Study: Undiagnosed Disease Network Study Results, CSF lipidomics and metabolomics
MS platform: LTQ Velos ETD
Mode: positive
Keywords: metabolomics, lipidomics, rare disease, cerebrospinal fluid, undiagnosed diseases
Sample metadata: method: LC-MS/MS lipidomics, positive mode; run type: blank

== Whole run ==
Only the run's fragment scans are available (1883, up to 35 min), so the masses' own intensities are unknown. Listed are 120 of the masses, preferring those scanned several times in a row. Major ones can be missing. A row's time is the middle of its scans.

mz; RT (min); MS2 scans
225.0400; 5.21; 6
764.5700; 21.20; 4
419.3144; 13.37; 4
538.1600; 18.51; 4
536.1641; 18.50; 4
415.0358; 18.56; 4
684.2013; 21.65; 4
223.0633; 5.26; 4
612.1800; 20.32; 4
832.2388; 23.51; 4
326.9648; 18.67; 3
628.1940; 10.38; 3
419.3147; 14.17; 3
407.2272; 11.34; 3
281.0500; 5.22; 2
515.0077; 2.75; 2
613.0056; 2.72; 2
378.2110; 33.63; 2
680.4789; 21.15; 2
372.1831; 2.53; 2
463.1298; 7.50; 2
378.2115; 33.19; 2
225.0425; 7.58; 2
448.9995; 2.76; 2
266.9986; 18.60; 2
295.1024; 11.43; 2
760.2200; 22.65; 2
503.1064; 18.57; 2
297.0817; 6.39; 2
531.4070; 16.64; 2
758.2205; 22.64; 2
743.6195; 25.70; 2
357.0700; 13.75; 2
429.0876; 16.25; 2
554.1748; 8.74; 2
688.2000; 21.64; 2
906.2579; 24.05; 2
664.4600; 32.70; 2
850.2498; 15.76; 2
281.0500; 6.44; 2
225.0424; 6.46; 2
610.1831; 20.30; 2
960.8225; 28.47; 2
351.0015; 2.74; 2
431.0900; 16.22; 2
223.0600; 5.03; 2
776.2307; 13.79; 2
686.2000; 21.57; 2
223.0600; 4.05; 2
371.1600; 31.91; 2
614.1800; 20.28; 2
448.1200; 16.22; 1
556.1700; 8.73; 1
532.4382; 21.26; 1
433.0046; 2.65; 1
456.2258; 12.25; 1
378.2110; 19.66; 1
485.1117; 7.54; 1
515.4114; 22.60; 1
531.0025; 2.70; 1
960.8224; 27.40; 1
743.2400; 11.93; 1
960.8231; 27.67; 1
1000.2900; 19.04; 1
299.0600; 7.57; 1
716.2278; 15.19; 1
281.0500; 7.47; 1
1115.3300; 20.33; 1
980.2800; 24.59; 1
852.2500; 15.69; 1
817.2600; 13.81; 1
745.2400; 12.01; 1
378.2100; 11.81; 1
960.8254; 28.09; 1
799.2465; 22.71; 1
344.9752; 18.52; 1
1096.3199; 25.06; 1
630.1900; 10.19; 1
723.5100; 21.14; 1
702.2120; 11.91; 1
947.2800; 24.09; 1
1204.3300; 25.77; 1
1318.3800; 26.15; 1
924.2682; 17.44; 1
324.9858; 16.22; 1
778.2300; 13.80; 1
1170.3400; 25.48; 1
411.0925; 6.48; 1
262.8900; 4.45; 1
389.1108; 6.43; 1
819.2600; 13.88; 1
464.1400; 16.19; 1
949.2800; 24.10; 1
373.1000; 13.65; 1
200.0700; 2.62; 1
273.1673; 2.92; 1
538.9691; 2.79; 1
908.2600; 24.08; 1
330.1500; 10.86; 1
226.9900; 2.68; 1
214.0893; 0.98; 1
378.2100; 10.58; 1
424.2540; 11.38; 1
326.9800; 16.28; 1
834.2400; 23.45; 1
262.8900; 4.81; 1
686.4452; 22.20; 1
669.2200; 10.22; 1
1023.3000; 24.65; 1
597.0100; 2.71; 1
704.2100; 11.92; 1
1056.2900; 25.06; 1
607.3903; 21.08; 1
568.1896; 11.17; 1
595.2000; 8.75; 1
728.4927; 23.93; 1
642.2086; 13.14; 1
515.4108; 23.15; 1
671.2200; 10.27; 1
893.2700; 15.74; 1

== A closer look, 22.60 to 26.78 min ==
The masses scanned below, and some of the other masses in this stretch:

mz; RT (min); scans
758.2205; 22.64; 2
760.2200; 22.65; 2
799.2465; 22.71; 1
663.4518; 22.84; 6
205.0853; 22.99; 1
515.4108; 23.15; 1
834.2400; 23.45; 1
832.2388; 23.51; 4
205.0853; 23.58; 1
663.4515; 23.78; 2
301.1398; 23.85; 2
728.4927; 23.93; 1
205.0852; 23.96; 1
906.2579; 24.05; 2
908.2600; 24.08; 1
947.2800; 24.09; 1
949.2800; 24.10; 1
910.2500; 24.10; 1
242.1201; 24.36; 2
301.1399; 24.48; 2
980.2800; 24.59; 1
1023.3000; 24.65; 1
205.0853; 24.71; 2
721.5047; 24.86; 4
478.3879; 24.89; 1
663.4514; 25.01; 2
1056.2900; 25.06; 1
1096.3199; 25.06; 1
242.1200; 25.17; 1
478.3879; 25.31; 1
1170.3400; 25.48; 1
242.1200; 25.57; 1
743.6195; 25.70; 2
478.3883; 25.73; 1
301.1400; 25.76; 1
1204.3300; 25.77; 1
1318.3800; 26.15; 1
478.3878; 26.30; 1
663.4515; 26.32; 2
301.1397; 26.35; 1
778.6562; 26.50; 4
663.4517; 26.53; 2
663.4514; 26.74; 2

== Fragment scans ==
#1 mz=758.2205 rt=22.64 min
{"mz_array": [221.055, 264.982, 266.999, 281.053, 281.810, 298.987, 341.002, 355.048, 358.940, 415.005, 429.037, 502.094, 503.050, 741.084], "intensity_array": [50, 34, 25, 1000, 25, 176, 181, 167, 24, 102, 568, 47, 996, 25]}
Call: Likely siloxane background ion. Estimated probability 0.95.

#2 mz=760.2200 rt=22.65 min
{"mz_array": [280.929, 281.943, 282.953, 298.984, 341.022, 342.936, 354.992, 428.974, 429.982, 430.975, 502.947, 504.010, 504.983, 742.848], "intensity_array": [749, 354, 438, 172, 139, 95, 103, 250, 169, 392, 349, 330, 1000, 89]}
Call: Likely siloxane background ion. This scan alone may not settle the call. Estimated probability 0.93.

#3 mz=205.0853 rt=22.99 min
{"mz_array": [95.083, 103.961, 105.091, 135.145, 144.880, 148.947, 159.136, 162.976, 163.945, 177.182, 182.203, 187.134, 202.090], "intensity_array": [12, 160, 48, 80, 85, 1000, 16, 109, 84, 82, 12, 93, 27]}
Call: The ion is C12H13O3+. This scan alone may not settle the call. Much of the strong signal is not assigned to this ion.

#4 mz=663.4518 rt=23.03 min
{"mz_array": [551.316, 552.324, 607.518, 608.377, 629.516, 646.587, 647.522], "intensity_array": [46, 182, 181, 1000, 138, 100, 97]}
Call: The ion is C42H64O4P+. This scan alone may not settle the call. Much of the strong signal is not assigned to this ion.

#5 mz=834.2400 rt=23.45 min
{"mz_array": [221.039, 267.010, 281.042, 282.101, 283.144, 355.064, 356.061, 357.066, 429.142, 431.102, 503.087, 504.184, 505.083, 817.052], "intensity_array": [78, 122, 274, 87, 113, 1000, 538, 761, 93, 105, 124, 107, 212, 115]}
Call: Likely siloxane background ion. This scan alone may not settle the call. Estimated probability 0.93.

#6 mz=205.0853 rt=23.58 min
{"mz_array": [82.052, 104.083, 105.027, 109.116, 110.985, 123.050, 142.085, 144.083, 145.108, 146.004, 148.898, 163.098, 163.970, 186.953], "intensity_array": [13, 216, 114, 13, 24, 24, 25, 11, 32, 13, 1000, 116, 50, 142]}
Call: The ion is C12H13O3+. This scan alone may not settle the call. Much of the strong signal is not assigned to this ion.

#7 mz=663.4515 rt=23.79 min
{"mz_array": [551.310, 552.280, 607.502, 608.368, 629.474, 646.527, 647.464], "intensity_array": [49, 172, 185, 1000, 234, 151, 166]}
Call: The ion is C42H64O4P+. This scan alone may not settle the call. Much of the strong signal is not assigned to this ion.

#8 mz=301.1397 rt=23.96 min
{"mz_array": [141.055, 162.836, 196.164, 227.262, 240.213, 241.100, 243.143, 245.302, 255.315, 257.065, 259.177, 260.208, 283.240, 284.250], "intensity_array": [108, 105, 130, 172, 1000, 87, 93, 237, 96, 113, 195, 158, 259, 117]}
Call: Best ion formula, uncertain: C16H22NaO4+. This scan alone may not settle the call.

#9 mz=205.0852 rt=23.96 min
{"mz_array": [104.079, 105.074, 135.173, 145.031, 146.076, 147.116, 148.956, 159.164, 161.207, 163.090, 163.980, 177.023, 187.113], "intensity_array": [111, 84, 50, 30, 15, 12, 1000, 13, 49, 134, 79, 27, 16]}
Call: Best ion formula, uncertain: C12H13O3+. This scan alone may not settle the call. Much of the strong signal is not assigned to this ion.

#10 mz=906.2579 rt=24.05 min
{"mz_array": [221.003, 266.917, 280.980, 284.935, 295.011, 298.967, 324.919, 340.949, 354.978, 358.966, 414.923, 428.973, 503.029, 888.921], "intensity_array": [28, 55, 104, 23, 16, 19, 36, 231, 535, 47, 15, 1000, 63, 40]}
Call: Likely siloxane background ion. This scan alone may not settle the call. Estimated probability 0.93.

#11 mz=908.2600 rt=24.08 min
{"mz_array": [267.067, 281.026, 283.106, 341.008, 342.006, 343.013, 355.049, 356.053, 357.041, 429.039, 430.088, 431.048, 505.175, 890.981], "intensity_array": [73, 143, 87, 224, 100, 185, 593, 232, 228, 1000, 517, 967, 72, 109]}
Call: Likely siloxane background ion. This scan alone may not settle the call. Estimated probability 0.93.

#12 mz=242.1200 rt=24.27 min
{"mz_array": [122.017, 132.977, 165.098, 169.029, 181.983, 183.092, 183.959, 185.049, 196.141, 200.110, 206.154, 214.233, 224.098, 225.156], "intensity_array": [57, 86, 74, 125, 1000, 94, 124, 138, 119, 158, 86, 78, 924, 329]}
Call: Precursor loses C2H2O to 200.110. No confident formula. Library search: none.

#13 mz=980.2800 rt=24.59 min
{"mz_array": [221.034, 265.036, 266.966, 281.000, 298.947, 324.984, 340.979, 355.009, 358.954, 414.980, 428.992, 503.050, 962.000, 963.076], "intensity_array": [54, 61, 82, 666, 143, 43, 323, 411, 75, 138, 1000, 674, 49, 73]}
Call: Likely siloxane background ion. This scan alone may not settle the call. Estimated probability 0.93.

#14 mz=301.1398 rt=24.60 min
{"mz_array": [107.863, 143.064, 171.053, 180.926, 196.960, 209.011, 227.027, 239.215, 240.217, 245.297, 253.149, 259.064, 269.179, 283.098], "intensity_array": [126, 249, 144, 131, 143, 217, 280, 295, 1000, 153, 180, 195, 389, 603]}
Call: Best ion formula, uncertain: C16H22NaO4+. This scan alone may not settle the call.

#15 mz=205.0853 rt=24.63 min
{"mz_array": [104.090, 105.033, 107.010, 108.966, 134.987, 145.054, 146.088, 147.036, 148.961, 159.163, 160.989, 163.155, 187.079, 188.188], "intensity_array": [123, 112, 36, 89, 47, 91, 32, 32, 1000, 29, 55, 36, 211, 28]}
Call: The ion is C12H13O3+. This scan alone may not settle the call. Much of the strong signal is not assigned to this ion.

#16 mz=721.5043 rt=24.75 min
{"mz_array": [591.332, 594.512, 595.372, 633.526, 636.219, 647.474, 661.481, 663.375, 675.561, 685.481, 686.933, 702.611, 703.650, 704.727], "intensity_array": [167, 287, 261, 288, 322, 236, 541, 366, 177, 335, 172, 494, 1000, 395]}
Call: Precursor loses 2 H2O to 685.481, C2H4O2 to 661.481. No confident formula. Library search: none.

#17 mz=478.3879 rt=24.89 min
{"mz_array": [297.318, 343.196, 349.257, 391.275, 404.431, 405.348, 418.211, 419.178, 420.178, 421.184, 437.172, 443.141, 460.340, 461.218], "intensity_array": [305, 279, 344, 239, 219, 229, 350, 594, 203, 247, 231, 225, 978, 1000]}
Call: Best ion formula, uncertain: C29H52NO4+. This scan alone may not settle the call. Much of the strong signal is not assigned to this ion.

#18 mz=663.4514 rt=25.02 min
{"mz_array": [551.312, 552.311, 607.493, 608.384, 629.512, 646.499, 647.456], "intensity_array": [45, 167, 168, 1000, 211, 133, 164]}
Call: The ion is C42H64O4P+. This scan alone may not settle the call. Much of the strong signal is not assigned to this ion.

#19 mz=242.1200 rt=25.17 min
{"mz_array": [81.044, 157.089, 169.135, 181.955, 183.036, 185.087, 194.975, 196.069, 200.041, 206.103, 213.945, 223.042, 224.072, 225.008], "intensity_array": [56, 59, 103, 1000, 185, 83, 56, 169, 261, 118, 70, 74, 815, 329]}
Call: Small ions: 169.135 C9H17N2O+. No confident formula. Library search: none.

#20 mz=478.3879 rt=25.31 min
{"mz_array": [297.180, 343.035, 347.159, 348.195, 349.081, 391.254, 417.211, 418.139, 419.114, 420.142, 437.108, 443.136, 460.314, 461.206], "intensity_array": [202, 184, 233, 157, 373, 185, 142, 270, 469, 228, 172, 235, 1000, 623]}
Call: Best ion formula, uncertain: C29H52NO4+. This scan alone may not settle the call. Much of the strong signal is not assigned to this ion.

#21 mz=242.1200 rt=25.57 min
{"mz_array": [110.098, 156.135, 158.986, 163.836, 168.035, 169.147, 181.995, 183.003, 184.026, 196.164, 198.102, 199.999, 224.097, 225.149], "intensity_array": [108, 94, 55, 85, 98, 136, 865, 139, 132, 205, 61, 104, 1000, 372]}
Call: Best ion formula, uncertain: C12H20NO2S+. This scan alone may not settle the call. Much of the strong signal is not assigned to this ion.

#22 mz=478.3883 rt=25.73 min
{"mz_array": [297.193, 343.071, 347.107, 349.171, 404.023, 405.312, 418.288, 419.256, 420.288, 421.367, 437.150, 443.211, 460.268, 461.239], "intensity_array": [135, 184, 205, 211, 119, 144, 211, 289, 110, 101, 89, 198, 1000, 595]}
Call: Best ion formula, uncertain: C29H52NO4+. This scan alone may not settle the call. Much of the strong signal is not assigned to this ion.

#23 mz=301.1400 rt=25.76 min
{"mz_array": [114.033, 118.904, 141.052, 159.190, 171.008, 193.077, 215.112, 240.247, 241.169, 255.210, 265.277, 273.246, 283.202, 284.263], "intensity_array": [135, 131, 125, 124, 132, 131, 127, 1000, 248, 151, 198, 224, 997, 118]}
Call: Best ion formula, uncertain: C16H22NaO4+. This ion alone may not settle the call.

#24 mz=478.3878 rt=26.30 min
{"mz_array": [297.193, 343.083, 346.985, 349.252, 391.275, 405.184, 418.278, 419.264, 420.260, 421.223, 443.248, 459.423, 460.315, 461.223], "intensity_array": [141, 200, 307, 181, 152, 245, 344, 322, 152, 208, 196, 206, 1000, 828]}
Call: Best ion formula, uncertain: C29H52NO4+. This scan alone may not settle the call. Much of the strong signal is not assigned to this ion.

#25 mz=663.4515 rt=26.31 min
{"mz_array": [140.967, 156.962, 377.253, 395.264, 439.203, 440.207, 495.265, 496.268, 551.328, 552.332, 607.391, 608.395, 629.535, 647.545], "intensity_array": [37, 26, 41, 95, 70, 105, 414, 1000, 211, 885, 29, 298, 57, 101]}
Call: [M+H]+ of C42H63O4P, probably Tris(2,4-di-tert-butylphenyl)phosphate, CC(C)(C)c1ccc(OP(=O)(Oc2ccc(C(C)(C)C)cc2C(C)(C)C)Oc2ccc(C(C)(C)C)cc2C(C)(C)C)c(C(C)(C)C)c1.

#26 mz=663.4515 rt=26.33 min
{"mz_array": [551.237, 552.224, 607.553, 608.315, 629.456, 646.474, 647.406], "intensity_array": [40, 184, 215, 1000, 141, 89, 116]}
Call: The ion is C42H64O4P+. This scan alone may not settle the call. Much of the strong signal is not assigned to this ion.

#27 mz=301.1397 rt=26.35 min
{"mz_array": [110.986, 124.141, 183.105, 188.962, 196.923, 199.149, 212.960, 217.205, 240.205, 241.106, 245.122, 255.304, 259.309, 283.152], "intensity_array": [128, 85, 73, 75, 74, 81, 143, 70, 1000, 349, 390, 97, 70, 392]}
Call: The ion is C16H22NaO4+. This ion alone may not settle the call.

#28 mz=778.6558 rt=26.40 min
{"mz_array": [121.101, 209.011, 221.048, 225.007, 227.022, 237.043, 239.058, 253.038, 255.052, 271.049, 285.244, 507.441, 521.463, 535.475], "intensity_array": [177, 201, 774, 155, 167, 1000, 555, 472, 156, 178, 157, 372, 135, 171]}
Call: Best ion formula, uncertain: C47H88NO7+. This scan alone may not settle the call.

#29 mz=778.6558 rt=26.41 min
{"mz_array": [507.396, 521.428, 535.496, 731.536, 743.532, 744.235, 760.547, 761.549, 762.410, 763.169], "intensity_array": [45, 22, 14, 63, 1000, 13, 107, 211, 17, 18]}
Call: Best ion formula, uncertain: C47H88NO7+. This scan alone may not settle the call. Much of the strong signal is not assigned to this ion.

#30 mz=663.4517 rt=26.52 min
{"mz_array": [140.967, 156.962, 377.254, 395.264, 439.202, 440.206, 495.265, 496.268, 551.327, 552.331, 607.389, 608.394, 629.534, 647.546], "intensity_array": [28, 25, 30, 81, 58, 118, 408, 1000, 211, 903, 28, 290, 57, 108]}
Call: [M+H]+ of C42H63O4P, probably Tris(2,4-di-tert-butylphenyl)phosphate, CC(C)(C)c1ccc(OP(=O)(Oc2ccc(C(C)(C)C)cc2C(C)(C)C)Oc2ccc(C(C)(C)C)cc2C(C)(C)C)c(C(C)(C)C)c1.

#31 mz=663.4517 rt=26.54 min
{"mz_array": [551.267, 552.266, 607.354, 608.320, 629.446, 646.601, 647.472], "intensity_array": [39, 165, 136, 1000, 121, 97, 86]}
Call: The ion is C42H64O4P+. This scan alone may not settle the call. Much of the strong signal is not assigned to this ion.

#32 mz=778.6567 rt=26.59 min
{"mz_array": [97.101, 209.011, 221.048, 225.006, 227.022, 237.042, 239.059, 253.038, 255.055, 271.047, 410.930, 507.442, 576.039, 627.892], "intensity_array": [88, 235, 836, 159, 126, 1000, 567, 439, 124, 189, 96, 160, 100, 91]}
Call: Best ion formula, uncertain: C47H88NO7+. This scan alone may not settle the call.

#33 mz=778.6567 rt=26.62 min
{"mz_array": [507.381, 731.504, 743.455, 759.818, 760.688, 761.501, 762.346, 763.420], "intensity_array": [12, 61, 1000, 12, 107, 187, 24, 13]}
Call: Best ion formula, uncertain: C47H88NO7+. This scan alone may not settle the call. Much of the strong signal is not assigned to this ion.

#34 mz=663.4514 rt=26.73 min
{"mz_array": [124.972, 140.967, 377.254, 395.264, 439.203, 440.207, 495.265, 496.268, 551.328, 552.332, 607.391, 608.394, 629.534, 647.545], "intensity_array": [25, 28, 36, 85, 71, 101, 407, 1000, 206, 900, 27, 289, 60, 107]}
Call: [M+H]+ of C42H63O4P, probably Tris(2,4-di-tert-butylphenyl)phosphate, CC(C)(C)c1ccc(OP(=O)(Oc2ccc(C(C)(C)C)cc2C(C)(C)C)Oc2ccc(C(C)(C)C)cc2C(C)(C)C)c(C(C)(C)C)c1.

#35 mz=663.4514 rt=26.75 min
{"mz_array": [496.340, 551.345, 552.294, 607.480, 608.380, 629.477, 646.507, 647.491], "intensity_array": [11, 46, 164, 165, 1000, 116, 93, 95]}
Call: The ion is C42H64O4P+. This scan alone may not settle the call. Much of the strong signal is not assigned to this ion.

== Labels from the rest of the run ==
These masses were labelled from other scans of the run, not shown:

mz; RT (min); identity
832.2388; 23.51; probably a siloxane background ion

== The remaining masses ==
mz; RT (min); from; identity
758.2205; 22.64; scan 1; probably a siloxane background ion
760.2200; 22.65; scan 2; probably a siloxane background ion
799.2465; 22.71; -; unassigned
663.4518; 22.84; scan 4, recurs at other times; probably C42H64O4P+ (the spectrum may be mixed) (perhaps background, or a peak's tail)
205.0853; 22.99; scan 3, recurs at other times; probably C12H13O3+ (the spectrum may be mixed) (perhaps background, or a peak's tail)
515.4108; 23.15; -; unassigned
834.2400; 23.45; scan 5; probably a siloxane background ion
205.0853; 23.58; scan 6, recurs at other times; probably C12H13O3+ (the spectrum may be mixed) (perhaps background, or a peak's tail)
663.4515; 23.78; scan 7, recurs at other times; probably C42H64O4P+ (the spectrum may be mixed) (perhaps background, or a peak's tail)
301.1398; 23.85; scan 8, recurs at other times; tentatively C16H22NaO4+ (perhaps background, or a peak's tail)
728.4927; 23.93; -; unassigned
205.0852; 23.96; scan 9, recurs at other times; tentatively C12H13O3+ (the spectrum may be mixed) (perhaps background, or a peak's tail)
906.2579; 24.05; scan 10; probably a siloxane background ion
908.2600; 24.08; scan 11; probably a siloxane background ion
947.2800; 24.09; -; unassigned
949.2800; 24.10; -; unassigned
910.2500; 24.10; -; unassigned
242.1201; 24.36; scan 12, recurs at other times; unassigned (perhaps background, or a peak's tail)
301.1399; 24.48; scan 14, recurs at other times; tentatively C16H22NaO4+ (perhaps background, or a peak's tail)
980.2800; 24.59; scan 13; probably a siloxane background ion
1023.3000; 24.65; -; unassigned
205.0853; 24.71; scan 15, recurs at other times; probably C12H13O3+ (the spectrum may be mixed) (perhaps background, or a peak's tail)
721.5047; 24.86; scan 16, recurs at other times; unassigned (perhaps background, or a peak's tail)
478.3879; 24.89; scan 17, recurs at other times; tentatively C29H52NO4+ (the spectrum may be mixed) (perhaps background, or a peak's tail)
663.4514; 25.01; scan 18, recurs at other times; probably C42H64O4P+ (the spectrum may be mixed) (perhaps background, or a peak's tail)
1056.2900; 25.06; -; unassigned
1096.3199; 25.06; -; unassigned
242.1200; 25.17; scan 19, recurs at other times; unassigned (perhaps background, or a peak's tail)
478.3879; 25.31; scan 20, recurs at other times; tentatively C29H52NO4+ (the spectrum may be mixed) (perhaps background, or a peak's tail)
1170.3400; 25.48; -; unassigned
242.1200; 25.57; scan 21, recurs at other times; tentatively C12H20NO2S+ (the spectrum may be mixed) (perhaps background, or a peak's tail)
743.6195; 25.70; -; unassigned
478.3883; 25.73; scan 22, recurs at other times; tentatively C29H52NO4+ (the spectrum may be mixed) (perhaps background, or a peak's tail)
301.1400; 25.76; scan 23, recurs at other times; tentatively C16H22NaO4+ (perhaps background, or a peak's tail)
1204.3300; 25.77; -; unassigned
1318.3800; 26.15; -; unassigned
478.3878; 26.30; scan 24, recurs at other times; tentatively C29H52NO4+ (the spectrum may be mixed) (perhaps background, or a peak's tail)
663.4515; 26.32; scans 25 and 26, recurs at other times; likely Tris(2,4-di-tert-butylphenyl)phosphate, C42H63O4P [M+H]+, usually a lab contaminant (perhaps background, or a peak's tail)
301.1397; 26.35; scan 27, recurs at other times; probably C16H22NaO4+ (perhaps background, or a peak's tail)
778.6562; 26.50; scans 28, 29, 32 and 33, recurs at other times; tentatively C47H88NO7+ (perhaps background, or a peak's tail)
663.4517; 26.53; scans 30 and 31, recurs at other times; likely Tris(2,4-di-tert-butylphenyl)phosphate, C42H63O4P [M+H]+, usually a lab contaminant (perhaps background, or a peak's tail)
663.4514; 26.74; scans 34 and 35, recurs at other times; likely Tris(2,4-di-tert-butylphenyl)phosphate, C42H63O4P [M+H]+, usually a lab contaminant (perhaps background, or a peak's tail)